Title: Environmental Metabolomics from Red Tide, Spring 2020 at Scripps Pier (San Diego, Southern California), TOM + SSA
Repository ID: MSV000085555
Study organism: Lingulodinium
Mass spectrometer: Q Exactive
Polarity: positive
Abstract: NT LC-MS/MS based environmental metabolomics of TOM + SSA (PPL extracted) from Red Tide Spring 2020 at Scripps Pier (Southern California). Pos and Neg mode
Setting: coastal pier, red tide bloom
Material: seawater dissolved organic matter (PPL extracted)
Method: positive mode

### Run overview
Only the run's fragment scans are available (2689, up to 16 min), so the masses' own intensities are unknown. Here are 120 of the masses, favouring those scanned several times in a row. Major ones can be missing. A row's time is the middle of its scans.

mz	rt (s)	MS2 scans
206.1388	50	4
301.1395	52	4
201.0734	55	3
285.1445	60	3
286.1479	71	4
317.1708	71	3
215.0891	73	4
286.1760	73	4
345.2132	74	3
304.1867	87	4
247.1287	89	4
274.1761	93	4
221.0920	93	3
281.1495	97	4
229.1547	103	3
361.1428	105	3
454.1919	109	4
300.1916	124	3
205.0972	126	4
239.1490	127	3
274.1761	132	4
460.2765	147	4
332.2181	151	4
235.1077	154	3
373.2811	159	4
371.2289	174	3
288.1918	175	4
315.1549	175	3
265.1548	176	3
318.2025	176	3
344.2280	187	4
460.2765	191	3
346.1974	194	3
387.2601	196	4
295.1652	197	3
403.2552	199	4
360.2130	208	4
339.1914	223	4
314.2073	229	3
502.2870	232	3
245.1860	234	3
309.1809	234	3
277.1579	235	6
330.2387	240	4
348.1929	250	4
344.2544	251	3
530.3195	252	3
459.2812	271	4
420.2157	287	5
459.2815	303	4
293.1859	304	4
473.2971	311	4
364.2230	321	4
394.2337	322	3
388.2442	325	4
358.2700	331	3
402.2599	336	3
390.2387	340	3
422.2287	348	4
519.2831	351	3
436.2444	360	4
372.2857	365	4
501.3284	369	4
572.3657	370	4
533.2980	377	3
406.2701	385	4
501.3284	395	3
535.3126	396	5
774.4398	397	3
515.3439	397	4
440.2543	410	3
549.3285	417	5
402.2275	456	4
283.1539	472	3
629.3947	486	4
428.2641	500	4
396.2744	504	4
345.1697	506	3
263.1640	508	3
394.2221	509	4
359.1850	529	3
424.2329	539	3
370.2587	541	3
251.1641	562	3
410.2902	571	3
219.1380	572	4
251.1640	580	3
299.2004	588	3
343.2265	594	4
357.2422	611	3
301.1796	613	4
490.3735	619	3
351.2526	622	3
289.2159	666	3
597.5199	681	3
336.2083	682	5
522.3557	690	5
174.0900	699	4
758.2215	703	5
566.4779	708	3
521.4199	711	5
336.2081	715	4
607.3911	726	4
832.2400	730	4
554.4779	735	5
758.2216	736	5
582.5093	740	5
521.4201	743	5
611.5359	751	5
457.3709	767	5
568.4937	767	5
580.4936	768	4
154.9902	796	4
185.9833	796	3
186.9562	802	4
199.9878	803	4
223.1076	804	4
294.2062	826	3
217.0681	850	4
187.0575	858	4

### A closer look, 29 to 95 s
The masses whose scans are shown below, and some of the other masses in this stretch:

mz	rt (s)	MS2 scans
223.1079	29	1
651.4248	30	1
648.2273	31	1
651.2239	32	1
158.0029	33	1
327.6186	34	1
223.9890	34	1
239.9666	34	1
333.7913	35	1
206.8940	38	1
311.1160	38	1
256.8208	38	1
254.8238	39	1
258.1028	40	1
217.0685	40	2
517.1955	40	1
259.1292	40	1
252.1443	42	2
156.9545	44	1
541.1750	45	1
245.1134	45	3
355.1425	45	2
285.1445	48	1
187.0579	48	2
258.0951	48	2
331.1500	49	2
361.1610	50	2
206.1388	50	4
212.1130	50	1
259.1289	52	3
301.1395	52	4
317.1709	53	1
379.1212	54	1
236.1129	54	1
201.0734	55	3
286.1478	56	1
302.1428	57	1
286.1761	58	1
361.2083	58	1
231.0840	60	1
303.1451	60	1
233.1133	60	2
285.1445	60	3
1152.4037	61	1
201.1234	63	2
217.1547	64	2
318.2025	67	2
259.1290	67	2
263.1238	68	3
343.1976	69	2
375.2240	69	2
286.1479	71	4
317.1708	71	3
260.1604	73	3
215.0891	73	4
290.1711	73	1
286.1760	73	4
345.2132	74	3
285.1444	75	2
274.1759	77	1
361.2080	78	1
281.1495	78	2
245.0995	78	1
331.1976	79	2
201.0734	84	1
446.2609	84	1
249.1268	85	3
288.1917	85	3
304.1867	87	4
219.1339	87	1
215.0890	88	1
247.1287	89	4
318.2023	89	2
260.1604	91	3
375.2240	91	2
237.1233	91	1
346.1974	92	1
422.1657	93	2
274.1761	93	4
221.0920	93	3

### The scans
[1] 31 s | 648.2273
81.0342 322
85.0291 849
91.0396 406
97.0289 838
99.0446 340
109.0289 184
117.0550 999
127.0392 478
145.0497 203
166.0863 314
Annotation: Low-mass fragments fit 127.0392 C6H7O3+, 117.0550 C5H9O3+, 99.0446 C5H7O2+, 97.0289 C5H5O2+, 91.0396 C3H7O3+.

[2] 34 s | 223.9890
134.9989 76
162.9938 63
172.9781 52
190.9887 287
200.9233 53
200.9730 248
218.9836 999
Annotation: Reads as metal adduct ion.

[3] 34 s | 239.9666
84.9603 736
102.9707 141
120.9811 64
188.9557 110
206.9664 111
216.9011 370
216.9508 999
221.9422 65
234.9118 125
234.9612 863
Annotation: Reads as inorganic or metal-containing ion.

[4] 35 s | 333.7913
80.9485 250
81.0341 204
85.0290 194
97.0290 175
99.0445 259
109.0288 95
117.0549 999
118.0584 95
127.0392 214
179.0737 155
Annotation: Low-mass fragments fit 127.0392 C6H7O3+, 117.0549 C5H9O3+, 99.0445 C5H7O2+, 97.0290 C5H5O2+, 85.0290 C4H5O2+.

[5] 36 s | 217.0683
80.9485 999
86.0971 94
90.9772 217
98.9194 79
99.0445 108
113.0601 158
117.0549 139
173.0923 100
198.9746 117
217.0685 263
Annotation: Reads as inorganic or metal-containing ion.

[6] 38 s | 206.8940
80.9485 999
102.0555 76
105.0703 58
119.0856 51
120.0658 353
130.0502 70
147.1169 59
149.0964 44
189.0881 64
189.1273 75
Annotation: Reads as salt cluster ion (CHO2Cl2Na4+). A better scan would help confirm this.

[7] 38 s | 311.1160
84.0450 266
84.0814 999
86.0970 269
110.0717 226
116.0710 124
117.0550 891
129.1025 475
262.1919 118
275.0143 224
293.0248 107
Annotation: Low-mass fragments fit 129.1025 C6H13N2O+, 117.0550 C5H9O3+, 116.0710 C5H10NO2+, 110.0717 C5H8N3+, 86.0970 C5H12N+. Often a marker: 110.0717 (histidine immonium), 86.0970 (leucine or isoleucine immonium); isomers are possible.

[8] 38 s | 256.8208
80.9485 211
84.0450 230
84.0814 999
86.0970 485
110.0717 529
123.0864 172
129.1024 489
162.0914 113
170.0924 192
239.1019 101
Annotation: Reads as inorganic or metal-containing ion. A better scan would help confirm this.

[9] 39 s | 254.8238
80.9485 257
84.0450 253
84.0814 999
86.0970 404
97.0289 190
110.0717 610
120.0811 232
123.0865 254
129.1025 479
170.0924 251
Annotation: Reads as inorganic or metal-containing ion. A better scan would help confirm this.

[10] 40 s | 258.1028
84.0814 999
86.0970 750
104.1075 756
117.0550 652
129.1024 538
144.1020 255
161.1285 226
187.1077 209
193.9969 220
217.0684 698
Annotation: Low-mass fragments fit 129.1024 C6H13N2O+, 104.1075 C5H14NO+, 86.0970 C5H12N+, 84.0814 C5H10N+. Often a marker: 104.1075 (choline), 84.0814 (lysine or pipecolate immonium); isomers are possible.

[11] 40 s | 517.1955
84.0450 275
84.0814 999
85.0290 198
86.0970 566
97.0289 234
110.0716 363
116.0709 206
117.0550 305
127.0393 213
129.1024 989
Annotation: Low-mass fragments fit 129.1024 C6H13N2O+, 117.0550 C5H9O3+, 110.0716 C5H8N3+, 86.0970 C5H12N+, 84.0450 C4H6NO+. Often a marker: 110.0716 (histidine immonium), 86.0970 (leucine or isoleucine immonium), 84.0450 (glutamate or glutamine fragment); isomers are possible.

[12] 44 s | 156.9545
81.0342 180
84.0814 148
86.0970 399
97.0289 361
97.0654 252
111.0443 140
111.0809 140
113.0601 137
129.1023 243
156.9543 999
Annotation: Unknown.

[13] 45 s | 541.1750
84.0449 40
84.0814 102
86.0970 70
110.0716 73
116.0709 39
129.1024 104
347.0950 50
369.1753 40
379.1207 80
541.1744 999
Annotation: Tentative formulas, best first: C20H30N4NaO12+ 0.16; C26H29N4O7S+ 0.14. Low-mass fragments fit 129.1024 C6H13N2O+, 110.0716 C5H8N3+, 86.0970 C5H12N+, 84.0814 C5H10N+, 84.0449 C4H6NO+. Often a marker: 110.0716 (histidine immonium), 86.0970 (leucine or isoleucine immonium), 84.0814 (lysine or pipecolate immonium); isomers are possible.

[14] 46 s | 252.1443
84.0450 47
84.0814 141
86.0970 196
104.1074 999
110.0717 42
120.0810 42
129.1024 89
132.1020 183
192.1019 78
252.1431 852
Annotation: Ion C10H22NO6+, likely [M]+ of C10H22NO6; structure open. A better scan would help confirm this.
Chance of each structure for C10H22NO6 [M]+: C[N+](C)(C)CCOC(=O)C(O)C(O)C(O)CO (in silico): 14%; none of these: 86%

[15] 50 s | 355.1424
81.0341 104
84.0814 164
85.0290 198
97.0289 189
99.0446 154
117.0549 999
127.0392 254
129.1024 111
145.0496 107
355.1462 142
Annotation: Low-mass fragments fit 127.0392 C6H7O3+, 117.0549 C5H9O3+, 97.0289 C5H5O2+, 85.0290 C4H5O2+, 84.0814 C5H10N+. Often a marker: 84.0814 (lysine or pipecolate immonium); isomers are possible.

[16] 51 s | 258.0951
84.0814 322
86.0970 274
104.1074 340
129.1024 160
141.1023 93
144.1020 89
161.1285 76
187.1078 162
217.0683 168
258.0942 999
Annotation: Tentative formulas, best first: C15H16NOS+ 0.17. Low-mass fragments fit 144.1020 C7H14NO2+, 104.1074 C5H14NO+, 86.0970 C5H12N+, 84.0814 C5H10N+. Often a marker: 104.1074 (choline), 84.0814 (lysine or pipecolate immonium); isomers are possible.

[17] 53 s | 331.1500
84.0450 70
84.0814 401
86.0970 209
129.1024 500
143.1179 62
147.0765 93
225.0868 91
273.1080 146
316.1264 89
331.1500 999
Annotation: Ion C14H23N2O7+, likely [M+H]+ of C14H22N2O7; structure open. A better scan would help confirm this.

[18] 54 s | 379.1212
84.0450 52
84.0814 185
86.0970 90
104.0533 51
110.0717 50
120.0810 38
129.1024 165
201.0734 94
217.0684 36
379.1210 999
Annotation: Mass differences fit C6H10O5 to 217.0684. Low-mass fragments fit 129.1024 C6H13N2O+, 110.0717 C5H8N3+, 86.0970 C5H12N+, 84.0814 C5H10N+, 84.0450 C4H6NO+. Often a marker: 110.0717 (histidine immonium), 86.0970 (leucine or isoleucine immonium), 84.0814 (lysine or pipecolate immonium); isomers are possible.

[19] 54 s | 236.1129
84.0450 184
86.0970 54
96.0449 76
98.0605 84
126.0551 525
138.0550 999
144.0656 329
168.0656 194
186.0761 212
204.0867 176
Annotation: Assigned product ions: 144.0656 C6H10NO3+, 138.0550 C7H8NO2+, 126.0551 C6H8NO2+. Likely Methyl 2-acetamido-2-deoxy-glucopyranoside, COC1OC(CO)C(O)C(O)C1NC(C)=O or a close isomer (C9H17NO6, [M+H]+). Likely class: Organooxygen compounds.

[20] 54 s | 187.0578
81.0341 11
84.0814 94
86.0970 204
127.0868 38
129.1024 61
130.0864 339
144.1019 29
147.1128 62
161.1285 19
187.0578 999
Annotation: Not annotated.

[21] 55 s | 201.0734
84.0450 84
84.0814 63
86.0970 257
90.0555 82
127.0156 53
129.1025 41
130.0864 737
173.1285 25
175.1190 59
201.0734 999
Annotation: Low-mass fragments fit 84.0450 C4H6NO+.

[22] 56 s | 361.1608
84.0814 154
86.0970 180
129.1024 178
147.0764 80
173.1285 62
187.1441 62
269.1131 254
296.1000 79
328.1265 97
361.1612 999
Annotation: Fragment formulas: 269.1131 C12H17N2O5+, 86.0970 C5H12N+. Ion C15H25N2O8+, likely [M+H]+ of C15H24N2O8; structure open. Likely class: Carboxylic acids and derivatives.

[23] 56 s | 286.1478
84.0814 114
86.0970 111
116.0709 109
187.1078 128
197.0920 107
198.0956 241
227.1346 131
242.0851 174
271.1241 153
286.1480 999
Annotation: The ion is C13H21N2O5+. Likely class: Carboxylic acids and derivatives. The selected precursor is its M+1 isotope peak.

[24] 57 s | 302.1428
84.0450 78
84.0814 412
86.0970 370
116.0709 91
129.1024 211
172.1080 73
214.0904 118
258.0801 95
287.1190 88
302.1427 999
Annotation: Ion C13H21N2O6+, likely [M+H]+ of C13H20N2O6; structure open. Likely class: Carboxylic acids and derivatives. The selected precursor is its M+1 isotope peak.

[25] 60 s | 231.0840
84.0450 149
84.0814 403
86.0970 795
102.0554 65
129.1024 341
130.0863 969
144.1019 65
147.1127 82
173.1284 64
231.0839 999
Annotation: Low-mass fragments fit 102.0554 C4H8NO2+, 84.0814 C5H10N+, 84.0450 C4H6NO+. Often a marker: 84.0814 (lysine or pipecolate immonium), 84.0450 (glutamate or glutamine fragment); isomers are possible.

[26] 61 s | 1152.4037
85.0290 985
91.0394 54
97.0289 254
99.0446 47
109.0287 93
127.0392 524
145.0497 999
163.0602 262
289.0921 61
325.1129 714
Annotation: Low-mass fragments fit 163.0602 C6H11O5+, 145.0497 C6H9O4+, 127.0392 C6H7O3+, 109.0287 C6H5O2+, 97.0289 C5H5O2+. Often a marker: 163.0602 (hexose oxonium); isomers are possible.

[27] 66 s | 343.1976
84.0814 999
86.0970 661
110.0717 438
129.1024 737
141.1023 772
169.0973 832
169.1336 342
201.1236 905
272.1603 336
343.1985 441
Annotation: Peaks explained: 201.1236 C9H17N2O3+, 169.0973 C8H13N2O2+, 141.1023 C7H13N2O+, 84.0814 C5H10N+. Best ion formula, uncertain: C15H27N4O5+.

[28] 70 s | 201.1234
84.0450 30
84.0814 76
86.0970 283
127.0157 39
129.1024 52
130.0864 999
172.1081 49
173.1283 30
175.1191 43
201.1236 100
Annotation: Fragment formulas: 130.0864 C6H12NO2+, 129.1024 C6H13N2O+, 86.0970 C5H12N+, 84.0814 C5H10N+. Ion C9H17N2O3+, likely [M+H]+ of C9H16N2O3; structure open. Likely class: Carboxylic acids and derivatives.

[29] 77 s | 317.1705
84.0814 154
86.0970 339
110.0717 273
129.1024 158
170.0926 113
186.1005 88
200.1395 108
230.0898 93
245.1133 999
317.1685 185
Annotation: Best ion formula, uncertain: C14H25N2O6+. Likely class: Carboxylic acids and derivatives. A better scan would help confirm this.

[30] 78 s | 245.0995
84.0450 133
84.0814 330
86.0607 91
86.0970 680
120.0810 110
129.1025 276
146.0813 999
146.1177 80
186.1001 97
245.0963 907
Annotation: Low-mass fragments fit 129.1025 C6H13N2O+.

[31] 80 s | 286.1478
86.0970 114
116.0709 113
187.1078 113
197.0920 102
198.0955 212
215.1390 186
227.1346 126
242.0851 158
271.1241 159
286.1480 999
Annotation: The ion is C13H21N2O5+. Likely class: Carboxylic acids and derivatives. The selected precursor is its M+1 isotope peak.

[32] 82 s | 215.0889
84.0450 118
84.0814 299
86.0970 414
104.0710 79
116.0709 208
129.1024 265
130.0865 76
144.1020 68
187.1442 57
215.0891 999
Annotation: Unknown.

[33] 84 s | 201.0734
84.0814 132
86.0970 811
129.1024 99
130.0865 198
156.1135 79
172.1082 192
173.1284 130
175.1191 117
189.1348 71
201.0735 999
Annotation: No confident match or formula.

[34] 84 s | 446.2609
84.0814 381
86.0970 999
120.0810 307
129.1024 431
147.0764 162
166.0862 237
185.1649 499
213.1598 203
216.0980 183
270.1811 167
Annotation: Fragments: 185.1649 C10H21N2O+, 129.1024 C6H13N2O+, 86.0970 C5H12N+, 84.0814 C5H10N+. Best ion formula, uncertain: C19H36N5O7+.

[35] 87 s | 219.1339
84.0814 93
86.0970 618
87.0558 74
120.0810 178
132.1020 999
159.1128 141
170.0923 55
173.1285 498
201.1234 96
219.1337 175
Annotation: Fragment formulas: 201.1234 C9H17N2O3+, 173.1285 C8H17N2O2+, 159.1128 C7H15N2O2+, 132.1020 C6H14NO2+, 86.0970 C5H12N+, 84.0814 C5H10N+. Tentatively Serylleucine, CC(C)CC(NC(=O)C(N)CO)C(=O)O or a related isomer (C9H18N2O4, [M+H]+). Likely class: Carboxylic acids and derivatives.

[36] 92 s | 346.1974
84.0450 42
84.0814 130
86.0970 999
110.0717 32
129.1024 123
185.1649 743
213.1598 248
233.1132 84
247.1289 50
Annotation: Assigned product ions: 233.1132 C9H17N2O5+, 213.1598 C11H21N2O2+, 185.1649 C10H21N2O+, 129.1024 C6H13N2O+, 86.0970 C5H12N+, 84.0814 C5H10N+. Ion C15H28N3O6+, likely [M+H]+ of C15H27N3O6; structure open.

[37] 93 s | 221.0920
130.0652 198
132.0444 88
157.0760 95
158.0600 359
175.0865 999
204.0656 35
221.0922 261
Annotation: Peaks explained: 175.0865 C10H11N2O+, 158.0600 C10H8NO+, 157.0760 C10H9N2+, 130.0652 C9H8N+. [M+H]+ of C11H12N2O3; best candidate, uncertain: Oxindolylalanine, NC(CC1C(=O)Nc2ccccc21)C(=O)O. Likely class: Indoles and derivatives.
Chance of each structure for C11H12N2O3 [M+H]+: Oxindolylalanine, NC(CC1C(=O)Nc2ccccc21)C(=O)O: 64%; O=C(O)C1CC2c3ccccc3NOC2N1: 4%; 2-(3-amino-2-oxo-3,4-dihydro-1H-quinolin-4-yl)acetic acid, NC1C(=O)Nc2ccccc2C1CC(=O)O: 4%; O=C(O)C1CC2(O)c3ccccc3NC2N1: 3%; none of these: 25%

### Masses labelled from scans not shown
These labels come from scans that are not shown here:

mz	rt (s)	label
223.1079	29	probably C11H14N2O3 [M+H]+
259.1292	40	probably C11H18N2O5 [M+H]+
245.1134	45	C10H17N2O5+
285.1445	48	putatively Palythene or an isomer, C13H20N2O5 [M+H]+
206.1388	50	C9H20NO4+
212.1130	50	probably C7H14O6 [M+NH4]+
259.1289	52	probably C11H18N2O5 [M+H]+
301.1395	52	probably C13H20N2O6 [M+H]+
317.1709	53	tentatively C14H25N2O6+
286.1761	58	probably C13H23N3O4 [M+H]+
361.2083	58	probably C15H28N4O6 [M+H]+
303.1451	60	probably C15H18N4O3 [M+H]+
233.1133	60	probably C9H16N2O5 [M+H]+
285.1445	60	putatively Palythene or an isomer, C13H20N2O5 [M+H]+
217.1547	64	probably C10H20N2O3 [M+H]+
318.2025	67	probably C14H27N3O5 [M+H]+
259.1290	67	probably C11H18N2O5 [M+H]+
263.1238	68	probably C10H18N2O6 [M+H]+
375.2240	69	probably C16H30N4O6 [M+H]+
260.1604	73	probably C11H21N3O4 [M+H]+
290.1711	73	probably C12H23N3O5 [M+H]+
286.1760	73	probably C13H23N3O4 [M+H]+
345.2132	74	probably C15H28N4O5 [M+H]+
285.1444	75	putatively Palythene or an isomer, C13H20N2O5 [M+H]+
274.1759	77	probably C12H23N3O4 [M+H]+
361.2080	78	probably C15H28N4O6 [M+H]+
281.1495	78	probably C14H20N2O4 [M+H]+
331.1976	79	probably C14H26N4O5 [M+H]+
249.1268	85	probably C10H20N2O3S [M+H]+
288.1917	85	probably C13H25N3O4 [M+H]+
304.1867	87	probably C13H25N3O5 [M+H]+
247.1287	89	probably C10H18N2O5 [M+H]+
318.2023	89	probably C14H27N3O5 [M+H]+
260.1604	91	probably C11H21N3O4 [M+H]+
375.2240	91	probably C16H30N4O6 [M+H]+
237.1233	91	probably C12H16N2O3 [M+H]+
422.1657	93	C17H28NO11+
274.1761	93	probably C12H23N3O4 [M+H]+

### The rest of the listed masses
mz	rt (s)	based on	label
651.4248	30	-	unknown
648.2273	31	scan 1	unknown
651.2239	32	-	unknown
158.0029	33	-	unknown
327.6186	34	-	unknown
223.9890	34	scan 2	probably a metal adduct ion
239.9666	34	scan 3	probably an inorganic or metal-containing ion
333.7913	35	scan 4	unknown
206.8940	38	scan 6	probably a salt cluster ion
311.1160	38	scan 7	unknown
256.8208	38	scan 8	probably an inorganic or metal-containing ion
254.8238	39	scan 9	probably an inorganic or metal-containing ion
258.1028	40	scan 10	unknown
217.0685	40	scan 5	probably an inorganic or metal-containing ion
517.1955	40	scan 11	unknown
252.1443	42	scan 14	probably C10H22NO6 [M]+
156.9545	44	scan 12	unknown
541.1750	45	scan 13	unknown
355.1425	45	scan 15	unknown
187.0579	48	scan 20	unknown
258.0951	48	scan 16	unknown
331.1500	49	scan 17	probably C14H22N2O7 [M+H]+
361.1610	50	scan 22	probably C15H24N2O8 [M+H]+
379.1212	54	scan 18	unknown
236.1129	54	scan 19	likely Methyl 2-acetamido-2-deoxy-glucopyranoside or an isomer, C9H17NO6 [M+H]+
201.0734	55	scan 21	unknown
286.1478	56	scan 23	perhaps an isotope peak of C13H21N2O5+
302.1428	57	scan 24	perhaps an isotope peak of C13H21N2O6+
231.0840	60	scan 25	unknown
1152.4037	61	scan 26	unknown
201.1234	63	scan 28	probably C9H16N2O3 [M+H]+
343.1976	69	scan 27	tentatively C15H27N4O5+
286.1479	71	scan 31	perhaps an isotope peak of C13H21N2O5+
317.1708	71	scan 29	tentatively C14H25N2O6+
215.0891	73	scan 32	unknown
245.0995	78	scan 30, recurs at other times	unknown (perhaps background, or a peak's tail)
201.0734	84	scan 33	unknown
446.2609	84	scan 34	tentatively C19H36N5O7+
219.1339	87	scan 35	tentatively Serylleucine or an isomer, C9H18N2O4 [M+H]+
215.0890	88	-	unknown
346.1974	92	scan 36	probably C15H27N3O6 [M+H]+
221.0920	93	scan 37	tentatively Oxindolylalanine, C11H12N2O3 [M+H]+